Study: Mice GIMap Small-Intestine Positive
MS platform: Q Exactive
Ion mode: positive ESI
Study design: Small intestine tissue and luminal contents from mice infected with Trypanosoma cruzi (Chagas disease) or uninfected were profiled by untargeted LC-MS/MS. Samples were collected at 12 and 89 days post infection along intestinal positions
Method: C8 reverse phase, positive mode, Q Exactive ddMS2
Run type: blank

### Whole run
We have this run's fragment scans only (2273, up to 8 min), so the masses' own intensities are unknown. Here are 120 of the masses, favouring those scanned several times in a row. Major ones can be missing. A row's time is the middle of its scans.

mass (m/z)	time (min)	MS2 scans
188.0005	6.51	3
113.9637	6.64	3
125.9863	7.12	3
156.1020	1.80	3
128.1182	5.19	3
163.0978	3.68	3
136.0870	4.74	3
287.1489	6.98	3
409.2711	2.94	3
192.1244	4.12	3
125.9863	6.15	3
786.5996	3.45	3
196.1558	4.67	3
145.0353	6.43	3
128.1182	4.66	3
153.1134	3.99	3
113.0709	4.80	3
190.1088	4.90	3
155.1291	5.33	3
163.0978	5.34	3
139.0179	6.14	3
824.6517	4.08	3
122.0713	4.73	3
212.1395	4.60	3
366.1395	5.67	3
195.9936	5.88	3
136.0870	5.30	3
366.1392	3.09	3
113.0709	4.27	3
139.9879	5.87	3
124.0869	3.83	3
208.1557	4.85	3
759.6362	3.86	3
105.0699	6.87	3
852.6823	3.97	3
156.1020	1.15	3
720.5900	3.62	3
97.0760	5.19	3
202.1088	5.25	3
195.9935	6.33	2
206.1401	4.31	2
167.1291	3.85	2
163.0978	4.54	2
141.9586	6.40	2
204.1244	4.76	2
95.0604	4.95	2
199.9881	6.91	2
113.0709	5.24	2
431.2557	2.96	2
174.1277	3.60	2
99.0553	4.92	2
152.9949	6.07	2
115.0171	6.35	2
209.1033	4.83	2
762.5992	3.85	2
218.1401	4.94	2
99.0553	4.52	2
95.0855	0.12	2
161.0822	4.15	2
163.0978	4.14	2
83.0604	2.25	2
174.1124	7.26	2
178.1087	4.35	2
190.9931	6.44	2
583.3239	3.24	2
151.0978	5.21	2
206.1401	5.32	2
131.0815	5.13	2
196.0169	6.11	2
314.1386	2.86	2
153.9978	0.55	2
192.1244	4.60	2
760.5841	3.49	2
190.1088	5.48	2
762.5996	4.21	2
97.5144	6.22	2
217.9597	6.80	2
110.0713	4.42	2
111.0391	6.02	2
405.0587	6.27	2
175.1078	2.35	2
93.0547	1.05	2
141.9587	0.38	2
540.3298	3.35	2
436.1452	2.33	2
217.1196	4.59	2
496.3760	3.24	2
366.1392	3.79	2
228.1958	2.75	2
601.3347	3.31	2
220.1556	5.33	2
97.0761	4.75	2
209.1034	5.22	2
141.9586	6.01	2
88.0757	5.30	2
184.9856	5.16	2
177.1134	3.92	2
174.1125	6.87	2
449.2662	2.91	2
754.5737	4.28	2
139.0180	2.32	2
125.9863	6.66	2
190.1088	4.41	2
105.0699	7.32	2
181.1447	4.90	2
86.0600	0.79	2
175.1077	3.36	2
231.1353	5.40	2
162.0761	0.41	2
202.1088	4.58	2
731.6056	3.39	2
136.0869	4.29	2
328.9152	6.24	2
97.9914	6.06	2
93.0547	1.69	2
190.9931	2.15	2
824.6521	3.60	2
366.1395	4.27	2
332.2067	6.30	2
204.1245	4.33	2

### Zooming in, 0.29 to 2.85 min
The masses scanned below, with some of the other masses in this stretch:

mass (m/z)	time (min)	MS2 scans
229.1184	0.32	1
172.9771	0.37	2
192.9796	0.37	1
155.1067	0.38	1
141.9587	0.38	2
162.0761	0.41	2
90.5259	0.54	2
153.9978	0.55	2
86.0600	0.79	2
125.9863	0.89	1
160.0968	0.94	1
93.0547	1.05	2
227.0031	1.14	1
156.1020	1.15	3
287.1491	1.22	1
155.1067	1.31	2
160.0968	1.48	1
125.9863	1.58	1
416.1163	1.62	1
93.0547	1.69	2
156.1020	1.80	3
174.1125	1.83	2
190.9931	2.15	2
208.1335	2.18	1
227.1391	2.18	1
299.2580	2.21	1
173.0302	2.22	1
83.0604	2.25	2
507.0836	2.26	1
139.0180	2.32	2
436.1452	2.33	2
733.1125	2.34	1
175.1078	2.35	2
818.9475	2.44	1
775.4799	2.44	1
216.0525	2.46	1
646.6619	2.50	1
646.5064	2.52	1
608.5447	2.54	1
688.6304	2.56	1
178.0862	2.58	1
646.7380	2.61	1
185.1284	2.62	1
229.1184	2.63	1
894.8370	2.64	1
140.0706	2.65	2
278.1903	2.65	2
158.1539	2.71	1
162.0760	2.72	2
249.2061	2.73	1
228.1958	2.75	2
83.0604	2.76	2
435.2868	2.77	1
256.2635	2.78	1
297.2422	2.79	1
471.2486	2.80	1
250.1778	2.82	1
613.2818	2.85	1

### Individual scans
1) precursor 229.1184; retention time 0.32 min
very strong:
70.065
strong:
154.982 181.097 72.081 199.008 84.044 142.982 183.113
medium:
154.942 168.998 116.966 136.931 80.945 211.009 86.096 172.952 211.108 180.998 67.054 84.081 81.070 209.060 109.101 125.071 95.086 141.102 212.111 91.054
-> Tentatively Pyroglutamylvaline, CC(C)C(NC(=O)C1CCC(=O)N1)C(=O)O or a related isomer (C10H16N2O4, [M+H]+). Confidence 0.53. Likely class: Carboxylic acids and derivatives. This scan alone may not settle the call.
Peaks:
  211.108 = C10H15N2O3+ loss of H2O
  183.113 = C9H15N2O2+ loss of CH2O2
  181.097 = C9H13N2O2+ loss of CH4O2
  141.102 = C7H13N2O+ loss of C3H4O3
  125.071 = C6H9N2O+
  109.101 = C8H13+
  95.086 = C7H11+
  91.054 = C7H7+
  86.096 = C5H12N+
  84.081 = C5H10N+
  84.044 = C4H6NO+
  81.070 = C6H9+
  72.081 = C4H10N+
  70.065 = C4H8N+
  67.054 = C5H7+
Structure candidates for C10H16N2O4 [M+H]+, most likely first:
  Pyroglutamylvaline, CC(C)C(NC(=O)C1CCC(=O)N1)C(=O)O (8%)
  3-(3,6-dioxo-5-propan-2-ylpiperazin-2-yl)propanoic acid, CC(C)C1NC(=O)C(CCC(=O)O)NC1=O (5%)
  other (87%)

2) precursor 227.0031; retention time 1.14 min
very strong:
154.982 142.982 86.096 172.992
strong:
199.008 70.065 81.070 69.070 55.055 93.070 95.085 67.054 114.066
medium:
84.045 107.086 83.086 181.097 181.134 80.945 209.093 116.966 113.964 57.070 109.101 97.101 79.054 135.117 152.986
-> Precursor loses CO to 199.008, C6H10O4 to 80.945.

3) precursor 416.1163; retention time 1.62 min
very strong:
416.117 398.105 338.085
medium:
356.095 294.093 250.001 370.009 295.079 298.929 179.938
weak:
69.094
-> Likely formula C15H23NO11 ([M+Na]+, ion C15H23NNaO11+). Confidence 0.73.
Peaks:
  416.117 = precursor
  398.105 = C15H21NNaO10+ loss of H2O
  356.095 = C13H19NNaO9+ loss of C2H4O2
  338.085 = C13H17NNaO8+ loss of C2H6O3
  295.079 = C12H16NaO7+
Structure candidates for C15H23NO11 [M+Na]+, most likely first:
  CC(=O)NC1C(O)CC(O)(C(=O)O)OC1C(OC(C)=O)C(O)COC(C)=O (13%)
  CC(=O)NC1C(O)CC(O)(C(=O)O)OC1C(O)C(COC(C)=O)OC(C)=O (8%)
  CC(=O)NC(C(O)CC(=O)C(=O)O)C(O)C(OC(C)=O)C(O)COC(C)=O (4%)
  CC(=O)NC1C(OC(C)=O)CC(O)(C(=O)O)OC1C(O)C(O)COC(C)=O (in silico) (3%)
  other (72%)

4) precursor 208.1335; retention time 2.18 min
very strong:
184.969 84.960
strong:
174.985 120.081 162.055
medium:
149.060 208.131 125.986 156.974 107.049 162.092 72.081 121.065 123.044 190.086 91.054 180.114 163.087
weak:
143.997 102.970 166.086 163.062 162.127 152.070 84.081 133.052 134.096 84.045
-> Ion formula probably C12H18NO2+. The call may need more than this one scan. Some main peaks are unassigned, so the spectrum may be mixed.

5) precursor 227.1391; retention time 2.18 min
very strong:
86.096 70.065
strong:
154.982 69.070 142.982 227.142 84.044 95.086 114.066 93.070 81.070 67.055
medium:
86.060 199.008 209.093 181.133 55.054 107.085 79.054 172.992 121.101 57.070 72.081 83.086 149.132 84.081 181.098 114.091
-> Likely formula C11H18N2O3 ([M+H]+, ion C11H19N2O3+). Confidence 0.72.
Peaks:
  227.142 = precursor
  181.133 = C10H17N2O+ loss of CH2O2
  181.098 = C9H13N2O2+ loss of C2H6O
  121.101 = C9H13+
  114.091 = C6H12NO+
  107.085 = C8H11+
  95.086 = C7H11+
  93.070 = C7H9+
  86.096 = C5H12N+
  86.060 = C4H8NO+
  84.081 = C5H10N+
  84.044 = C4H6NO+
  83.086 = C6H11+
  81.070 = C6H9+
  79.054 = C6H7+
  72.081 = C4H10N+
  70.065 = C4H8N+
  69.070 = C5H9+
  67.055 = C5H7+
  57.070 = C4H9+
  55.054 = C4H7+
Structure candidates for C11H18N2O3 [M+H]+, most likely first:
  Amobarbital, CCC1(CCC(C)C)C(=O)N=C(O)NC1=O (8%)
  cyclo(2-Hydroxy-Pro-Leu), CC(C)CC1NC(=O)C2(O)CCCN2C1=O (3%)
  other (89%)

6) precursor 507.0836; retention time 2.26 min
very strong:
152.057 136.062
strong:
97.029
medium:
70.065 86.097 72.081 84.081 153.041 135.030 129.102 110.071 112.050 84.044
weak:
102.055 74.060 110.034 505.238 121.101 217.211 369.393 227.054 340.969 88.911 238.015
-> Small ions: 136.062 C5H6N5+, 135.030 C5H3N4O+, 129.102 C6H13N2O+, 112.050 C4H6N3O+, 110.071 C5H8N3+, 97.029 C5H5O2+, 86.097 C5H12N+, 84.081 C5H10N+, 84.044 C4H6NO+, 72.081 C4H10N+, 70.065 C4H8N+.

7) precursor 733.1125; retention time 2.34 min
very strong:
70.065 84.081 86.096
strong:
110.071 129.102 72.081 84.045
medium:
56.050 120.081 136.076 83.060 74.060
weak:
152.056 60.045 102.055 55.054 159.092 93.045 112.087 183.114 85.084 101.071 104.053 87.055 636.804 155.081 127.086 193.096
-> Small ions: 136.076 C8H10NO+, 129.102 C6H13N2O+, 120.081 C8H10N+, 110.071 C5H8N3+, 86.096 C5H12N+, 84.081 C5H10N+, 84.045 C4H6NO+, 83.060 C4H7N2+, 74.060 C3H8NO+, 72.081 C4H10N+, 70.065 C4H8N+, 56.050 C3H6N+.

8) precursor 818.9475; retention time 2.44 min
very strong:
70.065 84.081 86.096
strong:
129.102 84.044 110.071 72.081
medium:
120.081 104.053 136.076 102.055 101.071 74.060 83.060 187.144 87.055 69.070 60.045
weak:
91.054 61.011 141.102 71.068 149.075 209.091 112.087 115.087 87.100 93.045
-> Small ions: 136.076 C8H10NO+, 129.102 C6H13N2O+, 120.081 C8H10N+, 110.071 C5H8N3+, 102.055 C4H8NO2+, 101.071 C4H9N2O+, 87.055 C3H7N2O+, 86.096 C5H12N+, 84.081 C5H10N+, 84.044 C4H6NO+, 83.060 C4H7N2+, 74.060 C3H8NO+, 72.081 C4H10N+, 70.065 C4H8N+, 69.070 C5H9+, 60.045 C2H6NO+.

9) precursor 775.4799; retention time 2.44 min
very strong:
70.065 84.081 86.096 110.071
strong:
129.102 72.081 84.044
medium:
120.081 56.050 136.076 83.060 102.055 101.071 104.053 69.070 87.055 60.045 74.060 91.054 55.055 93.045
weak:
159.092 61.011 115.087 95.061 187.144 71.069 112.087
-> Small ions: 136.076 C8H10NO+, 129.102 C6H13N2O+, 120.081 C8H10N+, 110.071 C5H8N3+, 102.055 C4H8NO2+, 101.071 C4H9N2O+, 93.045 C5H5N2+, 91.054 C7H7+, 87.055 C3H7N2O+, 86.096 C5H12N+, 84.081 C5H10N+, 84.044 C4H6NO+, 83.060 C4H7N2+, 74.060 C3H8NO+, 72.081 C4H10N+, 70.065 C4H8N+, 69.070 C5H9+, 60.045 C2H6NO+, 56.050 C3H6N+, 55.055 C4H7+.

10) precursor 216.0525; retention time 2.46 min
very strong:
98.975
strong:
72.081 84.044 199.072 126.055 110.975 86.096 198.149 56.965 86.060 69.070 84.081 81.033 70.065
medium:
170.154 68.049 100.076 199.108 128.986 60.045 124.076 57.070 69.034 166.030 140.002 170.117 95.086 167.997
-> Small ions: 126.055 C6H8NO2+, 124.076 C7H10NO+, 100.076 C5H10NO+, 86.060 C4H8NO+, 84.081 C5H10N+, 84.044 C4H6NO+, 81.033 C5H5O+, 72.081 C4H10N+, 70.065 C4H8N+, 69.070 C5H9+, 69.034 C4H5O+, 68.049 C4H6N+, 60.045 C2H6NO+, 57.070 C4H9+.

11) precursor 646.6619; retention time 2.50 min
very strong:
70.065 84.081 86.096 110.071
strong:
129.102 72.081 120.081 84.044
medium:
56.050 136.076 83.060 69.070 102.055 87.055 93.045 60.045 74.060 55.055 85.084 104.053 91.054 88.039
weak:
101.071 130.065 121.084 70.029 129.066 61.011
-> Small ions: 136.076 C8H10NO+, 129.102 C6H13N2O+, 120.081 C8H10N+, 110.071 C5H8N3+, 102.055 C4H8NO2+, 93.045 C5H5N2+, 91.054 C7H7+, 88.039 C3H6NO2+, 87.055 C3H7N2O+, 86.096 C5H12N+, 84.081 C5H10N+, 84.044 C4H6NO+, 83.060 C4H7N2+, 74.060 C3H8NO+, 72.081 C4H10N+, 70.065 C4H8N+, 69.070 C5H9+, 60.045 C2H6NO+, 56.050 C3H6N+, 55.055 C4H7+. Candidate ion formulas, none certain: C42H84N3O+ 0.10.

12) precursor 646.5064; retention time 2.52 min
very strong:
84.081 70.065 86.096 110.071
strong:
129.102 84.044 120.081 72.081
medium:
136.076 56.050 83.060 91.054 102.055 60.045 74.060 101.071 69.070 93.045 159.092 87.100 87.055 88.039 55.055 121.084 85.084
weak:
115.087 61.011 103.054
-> Small ions: 159.092 C10H11N2+, 136.076 C8H10NO+, 129.102 C6H13N2O+, 120.081 C8H10N+, 110.071 C5H8N3+, 102.055 C4H8NO2+, 101.071 C4H9N2O+, 93.045 C5H5N2+, 91.054 C7H7+, 88.039 C3H6NO2+, 87.055 C3H7N2O+, 86.096 C5H12N+, 84.081 C5H10N+, 84.044 C4H6NO+, 83.060 C4H7N2+, 74.060 C3H8NO+, 72.081 C4H10N+, 70.065 C4H8N+, 69.070 C5H9+, 60.045 C2H6NO+, 56.050 C3H6N+, 55.055 C4H7+.

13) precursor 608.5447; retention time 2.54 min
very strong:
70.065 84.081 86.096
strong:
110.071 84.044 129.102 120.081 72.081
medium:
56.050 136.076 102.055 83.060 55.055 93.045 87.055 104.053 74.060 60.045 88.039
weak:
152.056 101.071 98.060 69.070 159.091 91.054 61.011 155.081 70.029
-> Small ions: 136.076 C8H10NO+, 129.102 C6H13N2O+, 120.081 C8H10N+, 110.071 C5H8N3+, 102.055 C4H8NO2+, 93.045 C5H5N2+, 88.039 C3H6NO2+, 87.055 C3H7N2O+, 86.096 C5H12N+, 84.081 C5H10N+, 84.044 C4H6NO+, 83.060 C4H7N2+, 74.060 C3H8NO+, 72.081 C4H10N+, 70.065 C4H8N+, 60.045 C2H6NO+, 56.050 C3H6N+, 55.055 C4H7+.

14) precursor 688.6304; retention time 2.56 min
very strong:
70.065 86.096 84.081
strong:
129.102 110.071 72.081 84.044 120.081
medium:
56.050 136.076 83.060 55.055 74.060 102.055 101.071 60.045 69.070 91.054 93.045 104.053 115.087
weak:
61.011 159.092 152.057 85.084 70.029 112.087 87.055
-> Small ions: 136.076 C8H10NO+, 129.102 C6H13N2O+, 120.081 C8H10N+, 115.087 C5H11N2O+, 110.071 C5H8N3+, 102.055 C4H8NO2+, 101.071 C4H9N2O+, 93.045 C5H5N2+, 91.054 C7H7+, 86.096 C5H12N+, 84.081 C5H10N+, 84.044 C4H6NO+, 83.060 C4H7N2+, 74.060 C3H8NO+, 72.081 C4H10N+, 70.065 C4H8N+, 69.070 C5H9+, 60.045 C2H6NO+, 56.050 C3H6N+, 55.055 C4H7+.

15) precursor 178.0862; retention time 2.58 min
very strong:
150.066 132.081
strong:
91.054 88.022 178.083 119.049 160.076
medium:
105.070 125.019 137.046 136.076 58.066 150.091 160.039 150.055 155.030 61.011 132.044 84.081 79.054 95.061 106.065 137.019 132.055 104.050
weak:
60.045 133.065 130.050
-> The ion is C10H12NO2+. Confidence 0.99.
Peaks:
  160.076 = C10H10NO+ loss of H2O
  150.091 = C9H12NO+ loss of CO
  150.055 = C8H8NO2+ loss of C2H4
  136.076 = C8H10NO+ loss of C2H2O
  133.065 = C9H9O+ loss of CH3NO
  132.081 = C9H10N+ loss of CH2O2
  132.044 = C8H6NO+ loss of C2H6O
  119.049 = C8H7O+ loss of C2H5NO
  106.065 = C7H8N+ loss of C3H4O2
  105.070 = C8H9+ loss of C2H3NO2
  104.050 = C7H6N+ loss of C3H6O2
  91.054 = C7H7+ loss of C3H5NO2
  79.054 = C6H7+ loss of C4H5NO2
  60.045 = C2H6NO+
  58.066 = C3H8N+

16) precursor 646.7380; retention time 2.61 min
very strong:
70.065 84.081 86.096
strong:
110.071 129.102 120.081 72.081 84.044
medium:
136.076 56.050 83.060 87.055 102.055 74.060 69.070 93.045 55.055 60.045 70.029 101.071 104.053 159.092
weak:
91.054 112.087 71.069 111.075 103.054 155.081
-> Small ions: 159.092 C10H11N2+, 136.076 C8H10NO+, 129.102 C6H13N2O+, 120.081 C8H10N+, 110.071 C5H8N3+, 102.055 C4H8NO2+, 101.071 C4H9N2O+, 93.045 C5H5N2+, 87.055 C3H7N2O+, 86.096 C5H12N+, 84.081 C5H10N+, 84.044 C4H6NO+, 83.060 C4H7N2+, 74.060 C3H8NO+, 72.081 C4H10N+, 70.065 C4H8N+, 70.029 C3H4NO+, 69.070 C5H9+, 60.045 C2H6NO+, 56.050 C3H6N+, 55.055 C4H7+.

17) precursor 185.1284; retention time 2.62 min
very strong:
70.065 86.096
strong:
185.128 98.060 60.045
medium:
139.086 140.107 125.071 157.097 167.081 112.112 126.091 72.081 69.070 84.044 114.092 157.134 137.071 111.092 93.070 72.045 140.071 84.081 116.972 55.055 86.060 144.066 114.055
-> Ion formula probably C9H17N2O2+. Confidence 0.85.
Peaks:
  185.128 = precursor
  157.134 = C8H17N2O+ loss of CO
  157.097 = C7H13N2O2+ loss of C2H4
  140.107 = C8H14NO+ loss of CH3NO
  140.071 = C7H10NO2+ loss of C2H7N
  139.086 = C7H11N2O+ loss of C2H6O
  137.071 = C7H9N2O+
  126.091 = C7H12NO+ loss of C2H5NO
  125.071 = C6H9N2O+ loss of C3H8O
  114.092 = C6H12NO+ loss of C3H5NO
  114.055 = C5H8NO2+ loss of C4H9N
  112.112 = C7H14N+ loss of C2H3NO2
  111.092 = C6H11N2+ loss of C3H6O2
  98.060 = C5H8NO+ loss of C4H9NO
  93.070 = C7H9+ loss of C2H8N2O2
  86.096 = C5H12N+ loss of C4H5NO2
  86.060 = C4H8NO+ loss of C5H9NO
  84.081 = C5H10N+
  84.044 = C4H6NO+
  72.081 = C4H10N+
  72.045 = C3H6NO+
  70.065 = C4H8N+
  69.070 = C5H9+
  60.045 = C2H6NO+
  55.055 = C4H7+
Structure candidates for C9H16N2O2 [M+H]+, most likely first:
  3-methyl-6-(2-methylpropyl)piperazine-2,5-dione, CC(C)CC1NC(=O)C(C)NC1=O (11%)
  3-[(2S)-Butan-2-yl]-6-methylpiperazine-2,5-dione, CCC(C)C1NC(=O)C(C)NC1=O (8%)
  other (81%)

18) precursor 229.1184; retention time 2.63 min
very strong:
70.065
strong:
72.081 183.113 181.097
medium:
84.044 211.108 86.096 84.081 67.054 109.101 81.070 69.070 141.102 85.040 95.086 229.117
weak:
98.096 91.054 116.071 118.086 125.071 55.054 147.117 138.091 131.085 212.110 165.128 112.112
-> Tentatively Pyroglutamylvaline, CC(C)C(NC(=O)C1CCC(=O)N1)C(=O)O or a related isomer (C10H16N2O4, [M+H]+). Confidence 0.51. Likely class: Carboxylic acids and derivatives.
Peaks:
  229.117 = precursor
  211.108 = C10H15N2O3+ loss of H2O
  183.113 = C9H15N2O2+ loss of CH2O2
  181.097 = C9H13N2O2+ loss of CH4O2
  141.102 = C7H13N2O+ loss of C3H4O3
  116.071 = C5H10NO2+
  109.101 = C8H13+
  98.096 = C6H12N+
  95.086 = C7H11+
  91.054 = C7H7+
  86.096 = C5H12N+
  85.040 = C3H5N2O+
  84.081 = C5H10N+
  84.044 = C4H6NO+
  81.070 = C6H9+
  72.081 = C4H10N+
  70.065 = C4H8N+
  69.070 = C5H9+
  67.054 = C5H7+
Structure candidates for C10H16N2O4 [M+H]+, most likely first:
  Pyroglutamylvaline, CC(C)C(NC(=O)C1CCC(=O)N1)C(=O)O (34%)
  3-(3,6-dioxo-5-propan-2-ylpiperazin-2-yl)propanoic acid, CC(C)C1NC(=O)C(CCC(=O)O)NC1=O (4%)
  other (62%)

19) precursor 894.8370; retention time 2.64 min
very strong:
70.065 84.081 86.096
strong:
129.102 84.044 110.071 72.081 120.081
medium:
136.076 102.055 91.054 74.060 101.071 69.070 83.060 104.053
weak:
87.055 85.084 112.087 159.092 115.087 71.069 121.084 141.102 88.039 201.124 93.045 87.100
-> Small ions: 136.076 C8H10NO+, 129.102 C6H13N2O+, 120.081 C8H10N+, 110.071 C5H8N3+, 102.055 C4H8NO2+, 101.071 C4H9N2O+, 91.054 C7H7+, 86.096 C5H12N+, 84.081 C5H10N+, 84.044 C4H6NO+, 83.060 C4H7N2+, 74.060 C3H8NO+, 72.081 C4H10N+, 70.065 C4H8N+, 69.070 C5H9+.

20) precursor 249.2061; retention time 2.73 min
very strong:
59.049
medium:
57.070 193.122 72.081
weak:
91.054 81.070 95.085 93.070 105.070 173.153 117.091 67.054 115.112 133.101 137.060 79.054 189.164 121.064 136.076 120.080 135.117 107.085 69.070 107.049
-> Likely formula C13H28O4 ([M+H]+, ion C13H29O4+). Confidence 0.99. Likely class: Organooxygen compounds.
Peaks:
  91.054 = C7H7+
  59.049 = C3H7O+
  57.070 = C4H9+
Structure candidates for C13H28O4 [M+H]+, most likely first:
  2-[2-(2-butoxypropoxy)propoxy]propan-1-ol, CCCCOC(C)COC(C)COC(C)CO (6%)
  3-[3-(3-butoxypropoxy)propoxy]propan-1-ol, CCCCOCCCOCCCOCCCO (6%)
  other (88%)

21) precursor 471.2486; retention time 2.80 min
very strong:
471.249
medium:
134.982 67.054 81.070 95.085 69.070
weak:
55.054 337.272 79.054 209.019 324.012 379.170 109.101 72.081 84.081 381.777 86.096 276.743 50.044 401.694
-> Small ions: 109.101 C8H13+, 95.085 C7H11+, 86.096 C5H12N+, 84.081 C5H10N+, 81.070 C6H9+, 79.054 C6H7+, 72.081 C4H10N+, 69.070 C5H9+, 67.054 C5H7+, 55.054 C4H7+.

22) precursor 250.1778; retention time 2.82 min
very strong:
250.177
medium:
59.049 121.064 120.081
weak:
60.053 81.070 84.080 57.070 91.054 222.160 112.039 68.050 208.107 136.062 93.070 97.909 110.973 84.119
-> Likely formula C13H25NO2 ([M+Na]+, ion C13H25NNaO2+). This ion alone may not settle the call. Confidence 0.81.
Peaks:
  250.177 = precursor
  121.064 = C8H9O+
  120.081 = C8H10N+
  93.070 = C7H9+
  91.054 = C7H7+
  84.080 = C5H10N+
  81.070 = C6H9+
  68.050 = C4H6N+
  59.049 = C3H7O+
  57.070 = C4H9+

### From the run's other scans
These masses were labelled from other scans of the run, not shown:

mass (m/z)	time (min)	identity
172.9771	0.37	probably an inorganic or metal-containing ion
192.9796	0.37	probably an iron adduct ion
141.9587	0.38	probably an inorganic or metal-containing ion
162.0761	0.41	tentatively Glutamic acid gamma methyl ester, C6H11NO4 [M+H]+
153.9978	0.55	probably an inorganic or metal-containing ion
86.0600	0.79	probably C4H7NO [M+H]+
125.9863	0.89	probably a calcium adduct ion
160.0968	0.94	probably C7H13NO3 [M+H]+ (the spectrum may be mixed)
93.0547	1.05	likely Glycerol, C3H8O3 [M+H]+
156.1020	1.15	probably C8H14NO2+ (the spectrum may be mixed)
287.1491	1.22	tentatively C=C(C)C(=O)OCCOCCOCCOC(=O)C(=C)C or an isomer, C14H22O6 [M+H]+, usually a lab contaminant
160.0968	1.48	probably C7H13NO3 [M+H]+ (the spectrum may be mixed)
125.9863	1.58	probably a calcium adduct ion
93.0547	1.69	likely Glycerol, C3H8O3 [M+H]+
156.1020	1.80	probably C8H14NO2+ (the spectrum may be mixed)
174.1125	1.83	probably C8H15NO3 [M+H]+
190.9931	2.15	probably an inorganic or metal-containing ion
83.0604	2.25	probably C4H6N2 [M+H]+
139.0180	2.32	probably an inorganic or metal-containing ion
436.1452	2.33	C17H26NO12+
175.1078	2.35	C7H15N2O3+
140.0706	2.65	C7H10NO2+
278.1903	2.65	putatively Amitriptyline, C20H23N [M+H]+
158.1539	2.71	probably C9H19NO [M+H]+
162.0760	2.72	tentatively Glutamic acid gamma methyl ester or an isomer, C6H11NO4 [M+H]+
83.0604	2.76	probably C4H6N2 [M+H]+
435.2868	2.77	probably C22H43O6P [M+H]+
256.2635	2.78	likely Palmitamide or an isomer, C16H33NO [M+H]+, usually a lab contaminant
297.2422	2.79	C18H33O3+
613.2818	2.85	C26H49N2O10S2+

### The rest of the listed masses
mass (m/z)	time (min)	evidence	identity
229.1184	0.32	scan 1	tentatively Pyroglutamylvaline or an isomer, C10H16N2O4 [M+H]+
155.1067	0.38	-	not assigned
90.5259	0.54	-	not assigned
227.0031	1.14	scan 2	not assigned
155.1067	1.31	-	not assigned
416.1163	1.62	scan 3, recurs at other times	probably C15H23NO11 [M+Na]+ (perhaps background, or a peak's tail)
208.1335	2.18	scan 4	tentatively C12H18NO2+ (the spectrum may be mixed)
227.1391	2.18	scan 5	probably C11H18N2O3 [M+H]+
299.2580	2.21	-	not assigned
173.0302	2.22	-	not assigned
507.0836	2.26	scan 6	not assigned
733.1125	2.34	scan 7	not assigned
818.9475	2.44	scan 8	not assigned
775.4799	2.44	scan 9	not assigned
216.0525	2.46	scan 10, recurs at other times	not assigned (perhaps background, or a peak's tail)
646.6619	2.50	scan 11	not assigned
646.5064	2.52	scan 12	not assigned
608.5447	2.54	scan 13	not assigned
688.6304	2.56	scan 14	not assigned
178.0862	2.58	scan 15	C10H12NO2+
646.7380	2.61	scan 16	not assigned
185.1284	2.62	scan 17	tentatively C9H17N2O2+
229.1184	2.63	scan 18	tentatively Pyroglutamylvaline or an isomer, C10H16N2O4 [M+H]+
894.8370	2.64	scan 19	not assigned
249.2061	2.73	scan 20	probably C13H28O4 [M+H]+
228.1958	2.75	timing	probably [M+H]+ of the molecule that gives 250.1778 (C13H25NO2)
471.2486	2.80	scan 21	not assigned
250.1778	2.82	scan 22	probably C13H25NO2 [M+Na]+

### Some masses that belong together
- At 2.82 min, 2 masses probably come from one molecule, C13H25NO2: 250.1778 [M+Na]+ and 228.1958 [M+H]+.